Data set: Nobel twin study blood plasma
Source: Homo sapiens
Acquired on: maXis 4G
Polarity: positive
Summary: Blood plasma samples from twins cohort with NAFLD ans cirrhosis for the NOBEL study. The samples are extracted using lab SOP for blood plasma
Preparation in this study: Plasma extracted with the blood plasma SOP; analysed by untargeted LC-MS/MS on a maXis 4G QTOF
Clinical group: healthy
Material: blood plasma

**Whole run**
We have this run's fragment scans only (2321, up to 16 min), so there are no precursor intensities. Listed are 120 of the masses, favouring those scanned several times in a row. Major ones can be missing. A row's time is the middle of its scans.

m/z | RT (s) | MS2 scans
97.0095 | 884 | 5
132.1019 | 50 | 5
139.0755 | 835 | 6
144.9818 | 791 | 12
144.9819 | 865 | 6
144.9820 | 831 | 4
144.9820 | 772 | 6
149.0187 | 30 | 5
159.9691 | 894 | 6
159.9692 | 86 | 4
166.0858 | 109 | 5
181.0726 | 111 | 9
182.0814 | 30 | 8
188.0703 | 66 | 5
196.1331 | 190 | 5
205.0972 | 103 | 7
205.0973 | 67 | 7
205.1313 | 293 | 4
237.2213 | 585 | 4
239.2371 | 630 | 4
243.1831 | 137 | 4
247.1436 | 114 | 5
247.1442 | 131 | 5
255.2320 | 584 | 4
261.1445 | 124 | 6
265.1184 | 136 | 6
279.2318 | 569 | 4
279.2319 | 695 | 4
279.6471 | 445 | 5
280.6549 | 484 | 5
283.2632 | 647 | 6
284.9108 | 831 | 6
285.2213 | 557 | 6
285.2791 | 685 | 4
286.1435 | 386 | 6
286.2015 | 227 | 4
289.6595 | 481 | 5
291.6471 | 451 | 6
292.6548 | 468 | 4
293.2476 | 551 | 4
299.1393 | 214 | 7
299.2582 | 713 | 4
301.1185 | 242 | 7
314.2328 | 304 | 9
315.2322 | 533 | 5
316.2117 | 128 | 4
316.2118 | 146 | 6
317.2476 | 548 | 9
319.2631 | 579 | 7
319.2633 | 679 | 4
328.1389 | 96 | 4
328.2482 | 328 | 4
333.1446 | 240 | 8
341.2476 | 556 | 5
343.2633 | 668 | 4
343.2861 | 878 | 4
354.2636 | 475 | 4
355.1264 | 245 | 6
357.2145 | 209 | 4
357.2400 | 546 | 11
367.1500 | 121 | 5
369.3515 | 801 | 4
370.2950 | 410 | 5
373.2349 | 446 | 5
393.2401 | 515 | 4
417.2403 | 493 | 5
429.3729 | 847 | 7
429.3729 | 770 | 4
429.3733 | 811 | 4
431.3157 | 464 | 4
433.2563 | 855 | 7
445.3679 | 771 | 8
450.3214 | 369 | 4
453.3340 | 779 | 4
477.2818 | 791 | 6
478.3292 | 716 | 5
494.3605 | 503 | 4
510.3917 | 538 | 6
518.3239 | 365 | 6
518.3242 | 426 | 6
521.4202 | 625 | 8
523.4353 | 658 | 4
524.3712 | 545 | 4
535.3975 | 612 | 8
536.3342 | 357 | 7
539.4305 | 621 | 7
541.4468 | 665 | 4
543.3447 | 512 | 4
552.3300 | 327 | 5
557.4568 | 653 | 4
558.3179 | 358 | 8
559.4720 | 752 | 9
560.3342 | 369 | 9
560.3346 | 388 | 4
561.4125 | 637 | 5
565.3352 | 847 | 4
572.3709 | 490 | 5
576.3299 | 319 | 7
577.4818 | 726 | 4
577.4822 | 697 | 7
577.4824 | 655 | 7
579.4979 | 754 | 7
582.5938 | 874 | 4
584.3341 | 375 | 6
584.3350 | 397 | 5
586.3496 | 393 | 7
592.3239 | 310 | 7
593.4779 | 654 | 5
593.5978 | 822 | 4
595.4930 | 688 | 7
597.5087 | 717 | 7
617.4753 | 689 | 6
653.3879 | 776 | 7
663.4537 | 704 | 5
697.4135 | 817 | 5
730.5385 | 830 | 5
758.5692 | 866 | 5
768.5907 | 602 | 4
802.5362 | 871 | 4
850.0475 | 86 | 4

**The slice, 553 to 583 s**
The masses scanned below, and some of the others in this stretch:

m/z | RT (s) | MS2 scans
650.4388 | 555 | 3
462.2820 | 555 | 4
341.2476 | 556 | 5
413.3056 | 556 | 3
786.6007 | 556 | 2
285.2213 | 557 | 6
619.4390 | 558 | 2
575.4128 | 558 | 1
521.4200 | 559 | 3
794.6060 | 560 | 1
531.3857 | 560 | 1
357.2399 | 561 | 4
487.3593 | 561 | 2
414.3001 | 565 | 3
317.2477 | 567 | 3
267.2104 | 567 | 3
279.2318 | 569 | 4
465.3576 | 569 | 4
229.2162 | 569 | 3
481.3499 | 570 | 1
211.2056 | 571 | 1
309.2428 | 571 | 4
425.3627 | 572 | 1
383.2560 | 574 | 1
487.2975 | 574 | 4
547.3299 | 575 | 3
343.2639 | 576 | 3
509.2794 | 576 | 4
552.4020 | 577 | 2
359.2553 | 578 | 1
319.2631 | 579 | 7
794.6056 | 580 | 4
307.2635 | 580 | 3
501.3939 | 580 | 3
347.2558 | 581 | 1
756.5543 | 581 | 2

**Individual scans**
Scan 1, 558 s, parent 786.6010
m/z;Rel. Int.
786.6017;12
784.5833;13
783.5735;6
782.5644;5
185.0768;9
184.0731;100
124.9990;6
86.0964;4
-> Fragments are those of a phosphatidylcholine. Mass fits PC 36:2, C44H84NO8P, as [M+H]+.
Fragment ions: 124.9990: C2H6O4P+ | 184.0731: C5H15NO4P+ | 786.6017: precursor

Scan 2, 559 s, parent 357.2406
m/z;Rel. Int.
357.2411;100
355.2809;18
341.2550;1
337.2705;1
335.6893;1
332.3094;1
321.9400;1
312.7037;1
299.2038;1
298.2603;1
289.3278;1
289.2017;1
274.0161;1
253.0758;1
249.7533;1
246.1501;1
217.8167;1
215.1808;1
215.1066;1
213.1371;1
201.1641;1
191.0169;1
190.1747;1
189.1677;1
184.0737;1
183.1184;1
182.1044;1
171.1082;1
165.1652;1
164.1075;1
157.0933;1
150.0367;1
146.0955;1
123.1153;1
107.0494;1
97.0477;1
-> Ion formula probably C21H34NaO3+. A better scan would help confirm this.

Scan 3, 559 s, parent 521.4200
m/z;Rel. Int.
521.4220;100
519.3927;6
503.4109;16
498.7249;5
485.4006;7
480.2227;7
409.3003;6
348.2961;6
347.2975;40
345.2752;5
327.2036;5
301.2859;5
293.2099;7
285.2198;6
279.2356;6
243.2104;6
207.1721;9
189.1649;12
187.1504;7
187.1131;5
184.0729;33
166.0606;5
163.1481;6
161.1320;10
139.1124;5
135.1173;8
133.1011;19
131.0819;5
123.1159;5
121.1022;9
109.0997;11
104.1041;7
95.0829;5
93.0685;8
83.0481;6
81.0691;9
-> Low-mass fragments fit 163.1481 C12H19+, 161.1320 C12H17+, 133.1011 C10H13+, 131.0819 C5H11N2O2+.

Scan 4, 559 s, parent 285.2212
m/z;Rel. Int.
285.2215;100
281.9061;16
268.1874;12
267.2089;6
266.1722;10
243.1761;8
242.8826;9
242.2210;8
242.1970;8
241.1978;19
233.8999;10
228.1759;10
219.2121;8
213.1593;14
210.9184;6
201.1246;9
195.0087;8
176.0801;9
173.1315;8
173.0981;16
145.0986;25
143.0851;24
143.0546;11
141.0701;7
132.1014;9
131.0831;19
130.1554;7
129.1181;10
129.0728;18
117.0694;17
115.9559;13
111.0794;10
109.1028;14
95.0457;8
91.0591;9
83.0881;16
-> Composition C20H29O+; not identified further. Much of the strong signal is not assigned to this ion.

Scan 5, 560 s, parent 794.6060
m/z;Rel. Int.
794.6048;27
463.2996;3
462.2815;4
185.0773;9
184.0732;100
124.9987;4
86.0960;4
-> Level 3: PC O-38:5 | C46H84NO7P | [M+H]+.
Fragment ions: 184.0732: C5H15NO4P+ | 794.6048: precursor

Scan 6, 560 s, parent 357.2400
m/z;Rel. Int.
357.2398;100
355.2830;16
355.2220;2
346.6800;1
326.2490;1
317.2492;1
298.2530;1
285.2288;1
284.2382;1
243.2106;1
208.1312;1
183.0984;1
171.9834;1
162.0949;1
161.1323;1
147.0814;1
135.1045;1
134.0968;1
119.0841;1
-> Ion formula probably C21H34NaO3+. A better scan would help confirm this.

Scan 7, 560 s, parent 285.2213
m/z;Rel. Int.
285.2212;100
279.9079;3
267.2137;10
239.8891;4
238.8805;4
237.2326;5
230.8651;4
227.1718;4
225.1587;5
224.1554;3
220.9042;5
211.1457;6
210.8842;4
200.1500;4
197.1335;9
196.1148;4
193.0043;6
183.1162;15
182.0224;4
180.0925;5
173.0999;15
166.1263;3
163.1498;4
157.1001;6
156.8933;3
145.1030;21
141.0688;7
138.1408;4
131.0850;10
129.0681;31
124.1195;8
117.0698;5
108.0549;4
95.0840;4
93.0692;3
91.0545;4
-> Ion formula probably C20H29O+.

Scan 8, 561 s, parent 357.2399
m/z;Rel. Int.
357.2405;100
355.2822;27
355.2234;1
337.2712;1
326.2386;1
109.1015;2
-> Ion formula probably C21H34NaO3+. A better scan would help confirm this.

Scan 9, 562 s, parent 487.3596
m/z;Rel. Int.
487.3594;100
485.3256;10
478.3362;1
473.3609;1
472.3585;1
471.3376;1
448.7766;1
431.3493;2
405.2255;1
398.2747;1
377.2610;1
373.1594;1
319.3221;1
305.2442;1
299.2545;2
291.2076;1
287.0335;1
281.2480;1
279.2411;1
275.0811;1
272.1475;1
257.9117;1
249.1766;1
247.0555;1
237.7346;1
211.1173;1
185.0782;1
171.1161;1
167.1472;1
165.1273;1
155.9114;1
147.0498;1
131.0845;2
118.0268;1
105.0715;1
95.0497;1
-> Low-mass fragments fit 171.1161 C13H15+, 165.1273 C11H17O+.

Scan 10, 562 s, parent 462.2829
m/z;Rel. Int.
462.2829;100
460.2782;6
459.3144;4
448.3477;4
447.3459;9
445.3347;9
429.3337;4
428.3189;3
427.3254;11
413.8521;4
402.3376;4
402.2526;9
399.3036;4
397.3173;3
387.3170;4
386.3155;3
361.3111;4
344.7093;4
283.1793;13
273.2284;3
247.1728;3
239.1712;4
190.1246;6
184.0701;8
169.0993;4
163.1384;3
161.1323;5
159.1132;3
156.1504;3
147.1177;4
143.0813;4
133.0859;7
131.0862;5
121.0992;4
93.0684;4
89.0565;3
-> Low-mass fragments fit 161.1323 C12H17+, 143.0813 C6H11N2O2+, 133.0859 C6H13O3+.

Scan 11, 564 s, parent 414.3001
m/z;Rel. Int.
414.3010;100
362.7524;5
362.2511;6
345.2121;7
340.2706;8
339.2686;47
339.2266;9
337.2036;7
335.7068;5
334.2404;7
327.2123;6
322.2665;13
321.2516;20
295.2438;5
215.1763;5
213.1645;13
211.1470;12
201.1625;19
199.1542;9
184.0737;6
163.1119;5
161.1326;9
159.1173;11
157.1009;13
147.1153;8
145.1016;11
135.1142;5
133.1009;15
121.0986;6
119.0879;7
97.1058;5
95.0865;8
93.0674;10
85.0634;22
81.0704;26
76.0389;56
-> Composition C26H40NO3+; not identified further. Estimated probability 1.00. Likely class: Steroids and steroid derivatives.
Candidates, with the chance of each: CC(CCC(=O)NCC(=O)O)C1CCC2C3CC=C4CC(O)CCC4(C)C3CCC12C as [M+H-H2O]+ 17% | Glycohyodeoxycholic acid, CC(CCC(=O)NCC(=O)O)C1CCC2C3CC(O)C4CC(O)CCC4(C)C3CCC12C as [M+H-2H2O]+ 9% | Glycoursodeoxycholic acid, CC(CCC(=O)NCC(=O)O)C1CCC2C3C(O)CC4CC(O)CCC4(C)C3CCC12C as [M+H-2H2O]+ 6% | glycodeoxycholic acid, CC(CCC(=O)NCC(=O)O)C1CCC2C3CCC4CC(O)CCC4(C)C3CC(O)C12C as [M+H-2H2O]+ 4% | something else 64%
Fragment ions: 76.0389: C2H6NO2+ | 81.0704: C6H9+ | 133.1009: C10H13+ | 145.1016: C11H13+ | 157.1009: C12H13+ | 159.1173: C12H15+ | 161.1326: C12H17+ | 163.1119: C11H15O+ | 211.1470: C16H19+ | 213.1645: C16H21+ | 339.2686: C24H35O+ | 414.3010: precursor

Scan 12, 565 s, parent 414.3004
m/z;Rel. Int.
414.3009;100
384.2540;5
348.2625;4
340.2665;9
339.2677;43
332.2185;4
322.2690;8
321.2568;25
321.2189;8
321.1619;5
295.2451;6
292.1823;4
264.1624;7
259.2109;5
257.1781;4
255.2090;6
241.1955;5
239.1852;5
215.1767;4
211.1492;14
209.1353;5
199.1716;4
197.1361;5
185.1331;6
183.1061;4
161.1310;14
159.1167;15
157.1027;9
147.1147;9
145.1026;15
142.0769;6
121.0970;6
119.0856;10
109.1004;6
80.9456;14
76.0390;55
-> Composition C26H40NO3+; not identified further. Estimated probability 0.99. Likely class: Steroids and steroid derivatives.
Fragment ions: 76.0390: C2H6NO2+ | 109.1004: C8H13+ | 119.0856: C9H11+ | 142.0769: C11H10+• | 159.1167: C12H15+ | 185.1331: C14H17+ | 241.1955: C18H25+ | 321.2568: C24H33+ | 339.2677: C24H35O+ | 384.2540: C24H34NO3+ | 414.3009: precursor

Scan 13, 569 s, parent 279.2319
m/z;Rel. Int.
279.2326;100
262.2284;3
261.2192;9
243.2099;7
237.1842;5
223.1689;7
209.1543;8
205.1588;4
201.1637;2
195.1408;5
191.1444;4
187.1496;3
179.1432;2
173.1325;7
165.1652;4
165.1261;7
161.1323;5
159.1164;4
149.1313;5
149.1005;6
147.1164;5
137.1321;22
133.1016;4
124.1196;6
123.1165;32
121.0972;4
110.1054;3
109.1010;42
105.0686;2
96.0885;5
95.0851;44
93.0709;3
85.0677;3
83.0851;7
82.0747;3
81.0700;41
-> Composition C18H31O2+; not identified further. Estimated probability 1.00. Likely class: Fatty Acyls.
Fragment ions: 81.0700: C6H9+ | 83.0851: C6H11+ | 95.0851: C7H11+ | 109.1010: C8H13+ | 123.1165: C9H15+ | 133.1016: C10H13+ | 137.1321: C10H17+ | 147.1164: C11H15+ | 149.1313: C11H17+ | 161.1323: C12H17+ | 179.1432: C12H19O+ | 201.1637: C15H21+ | 205.1588: C14H21O+ | 209.1543: C13H21O2+ | 223.1689: C14H23O2+ | 237.1842: C15H25O2+ | 243.2099: C18H27+ | 279.2326: precursor

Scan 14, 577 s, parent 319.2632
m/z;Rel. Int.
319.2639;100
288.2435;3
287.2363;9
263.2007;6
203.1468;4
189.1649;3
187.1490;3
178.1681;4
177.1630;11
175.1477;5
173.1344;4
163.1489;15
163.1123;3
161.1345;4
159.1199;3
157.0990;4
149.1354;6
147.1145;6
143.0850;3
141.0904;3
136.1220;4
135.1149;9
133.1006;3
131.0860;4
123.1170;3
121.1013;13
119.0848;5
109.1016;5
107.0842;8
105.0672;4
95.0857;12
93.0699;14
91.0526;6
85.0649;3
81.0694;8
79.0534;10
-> Composition C21H35O2+; not identified further. Estimated probability 1.00.
Fragment ions: 79.0534: C6H7+ | 81.0694: C6H9+ | 85.0649: C5H9O+ | 93.0699: C7H9+ | 95.0857: C7H11+ | 109.1016: C8H13+ | 119.0848: C9H11+ | 121.1013: C9H13+ | 123.1170: C9H15+ | 131.0860: C10H11+ | 133.1006: C10H13+ | 141.0904: C8H13O2+ | 143.0850: C11H11+ | 163.1123: C11H15O+ | 163.1489: C12H19+ | 175.1477: C13H19+ | 177.1630: C13H21+ | 263.2007: C17H27O2+ | 287.2363: C20H31O+ | 319.2639: precursor

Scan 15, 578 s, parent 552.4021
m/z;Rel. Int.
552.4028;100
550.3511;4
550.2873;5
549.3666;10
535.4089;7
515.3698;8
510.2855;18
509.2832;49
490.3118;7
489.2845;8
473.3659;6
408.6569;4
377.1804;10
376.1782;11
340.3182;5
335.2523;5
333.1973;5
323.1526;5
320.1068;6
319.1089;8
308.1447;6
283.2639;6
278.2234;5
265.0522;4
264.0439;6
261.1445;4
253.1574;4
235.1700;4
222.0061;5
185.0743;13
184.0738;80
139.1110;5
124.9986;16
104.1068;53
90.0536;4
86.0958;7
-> LPC 20:0, C28H58NO7P, [M+H]+; lysophosphatidylcholine by its class-specific fragments. Branching and the place of the chain on the backbone are not determined.
Fragment ions: 86.0958: C5H12N+ | 104.1068: C5H14NO+ | 139.1110: C9H15O+ | 184.0738: C5H15NO4P+ | 235.1700: C15H23O2+ | 552.4028: precursor

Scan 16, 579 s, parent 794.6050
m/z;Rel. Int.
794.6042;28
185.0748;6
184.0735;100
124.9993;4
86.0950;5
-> [M+H]+ of PC O-38:5, C46H84NO7P (rule-based lipid annotation). Only the total of carbons and double bonds is known.
Fragment ions: 124.9993: C2H6O4P+ | 184.0735: C5H15NO4P+ | 794.6042: precursor

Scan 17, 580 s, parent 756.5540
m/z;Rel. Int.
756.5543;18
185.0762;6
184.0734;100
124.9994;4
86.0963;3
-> Fragments are those of a phosphatidylcholine. Mass fits PC 34:3, C42H78NO8P, as [M+H]+. Sum composition; the individual chains are not resolved.
Fragment ions: 124.9994: C2H6O4P+ | 184.0734: C5H15NO4P+ | 756.5543: precursor

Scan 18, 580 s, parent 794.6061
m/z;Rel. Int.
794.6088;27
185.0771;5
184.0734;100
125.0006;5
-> [M+H]+ of PC O-38:5, C46H84NO7P (rule-based lipid annotation).
Fragment ions: 125.0006: C2H6O4P+ | 184.0734: C5H15NO4P+ | 794.6088: precursor

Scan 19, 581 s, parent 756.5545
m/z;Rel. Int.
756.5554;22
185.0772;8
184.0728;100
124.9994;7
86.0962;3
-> Ion C42H79NO8P+, likely [M+H]+ of C42H78NO8P; structure open. Estimated probability 0.98.
Fragment ions: 124.9994: C2H6O4P+ | 184.0728: C5H15NO4P+ | 756.5554: precursor

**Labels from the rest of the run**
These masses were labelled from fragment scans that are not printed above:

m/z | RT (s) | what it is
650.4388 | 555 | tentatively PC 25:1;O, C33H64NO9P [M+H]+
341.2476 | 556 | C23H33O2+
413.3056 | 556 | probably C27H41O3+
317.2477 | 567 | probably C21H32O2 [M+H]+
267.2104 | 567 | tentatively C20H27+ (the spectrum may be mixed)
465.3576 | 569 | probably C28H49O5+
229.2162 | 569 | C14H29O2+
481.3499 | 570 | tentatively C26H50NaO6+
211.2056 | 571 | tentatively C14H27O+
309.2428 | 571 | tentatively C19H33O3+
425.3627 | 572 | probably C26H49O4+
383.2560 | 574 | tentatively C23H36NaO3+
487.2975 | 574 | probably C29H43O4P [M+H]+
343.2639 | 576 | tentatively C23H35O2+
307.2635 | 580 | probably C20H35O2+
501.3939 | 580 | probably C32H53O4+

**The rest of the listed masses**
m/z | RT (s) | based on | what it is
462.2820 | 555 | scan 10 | no label
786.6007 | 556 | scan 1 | PC 36:2, C44H84NO8P [M+H]+
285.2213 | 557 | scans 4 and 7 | probably C20H29O+ (the spectrum may be mixed)
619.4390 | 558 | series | likely a PEG-type polymer or detergent, in a series 44.026 Da apart in neutral mass
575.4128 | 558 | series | likely a PEG-type polymer or detergent, in a series 44.026 Da apart in neutral mass
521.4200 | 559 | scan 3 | no label
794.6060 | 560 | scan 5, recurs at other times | PC O-38:5, C46H84NO7P [M+H]+ (perhaps background, or a peak's tail)
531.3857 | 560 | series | likely a PEG-type polymer or detergent, in a series 44.026 Da apart in neutral mass
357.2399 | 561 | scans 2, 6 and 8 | tentatively C21H34NaO3+
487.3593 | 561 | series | likely a PEG-type polymer or detergent, in a series 44.026 Da apart in neutral mass
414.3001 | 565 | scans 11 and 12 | C26H40NO3+
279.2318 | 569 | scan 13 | C18H31O2+
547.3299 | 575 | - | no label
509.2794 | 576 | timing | probably [M+Na]+ of the molecule that gives 487.2975 (C29H43O4P)
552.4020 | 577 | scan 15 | LPC 20:0, C28H58NO7P [M+H]+
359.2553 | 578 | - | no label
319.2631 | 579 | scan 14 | C21H35O2+
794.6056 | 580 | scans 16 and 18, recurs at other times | PC O-38:5, C46H84NO7P [M+H]+ (perhaps background, or a peak's tail)
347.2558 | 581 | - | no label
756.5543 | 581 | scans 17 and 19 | PC 34:3, C42H78NO8P [M+H]+

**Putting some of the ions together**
- At 574 s, 2 masses probably come from one molecule, C29H43O4P: 487.2975 [M+H]+ and 509.2794 [M+Na]+.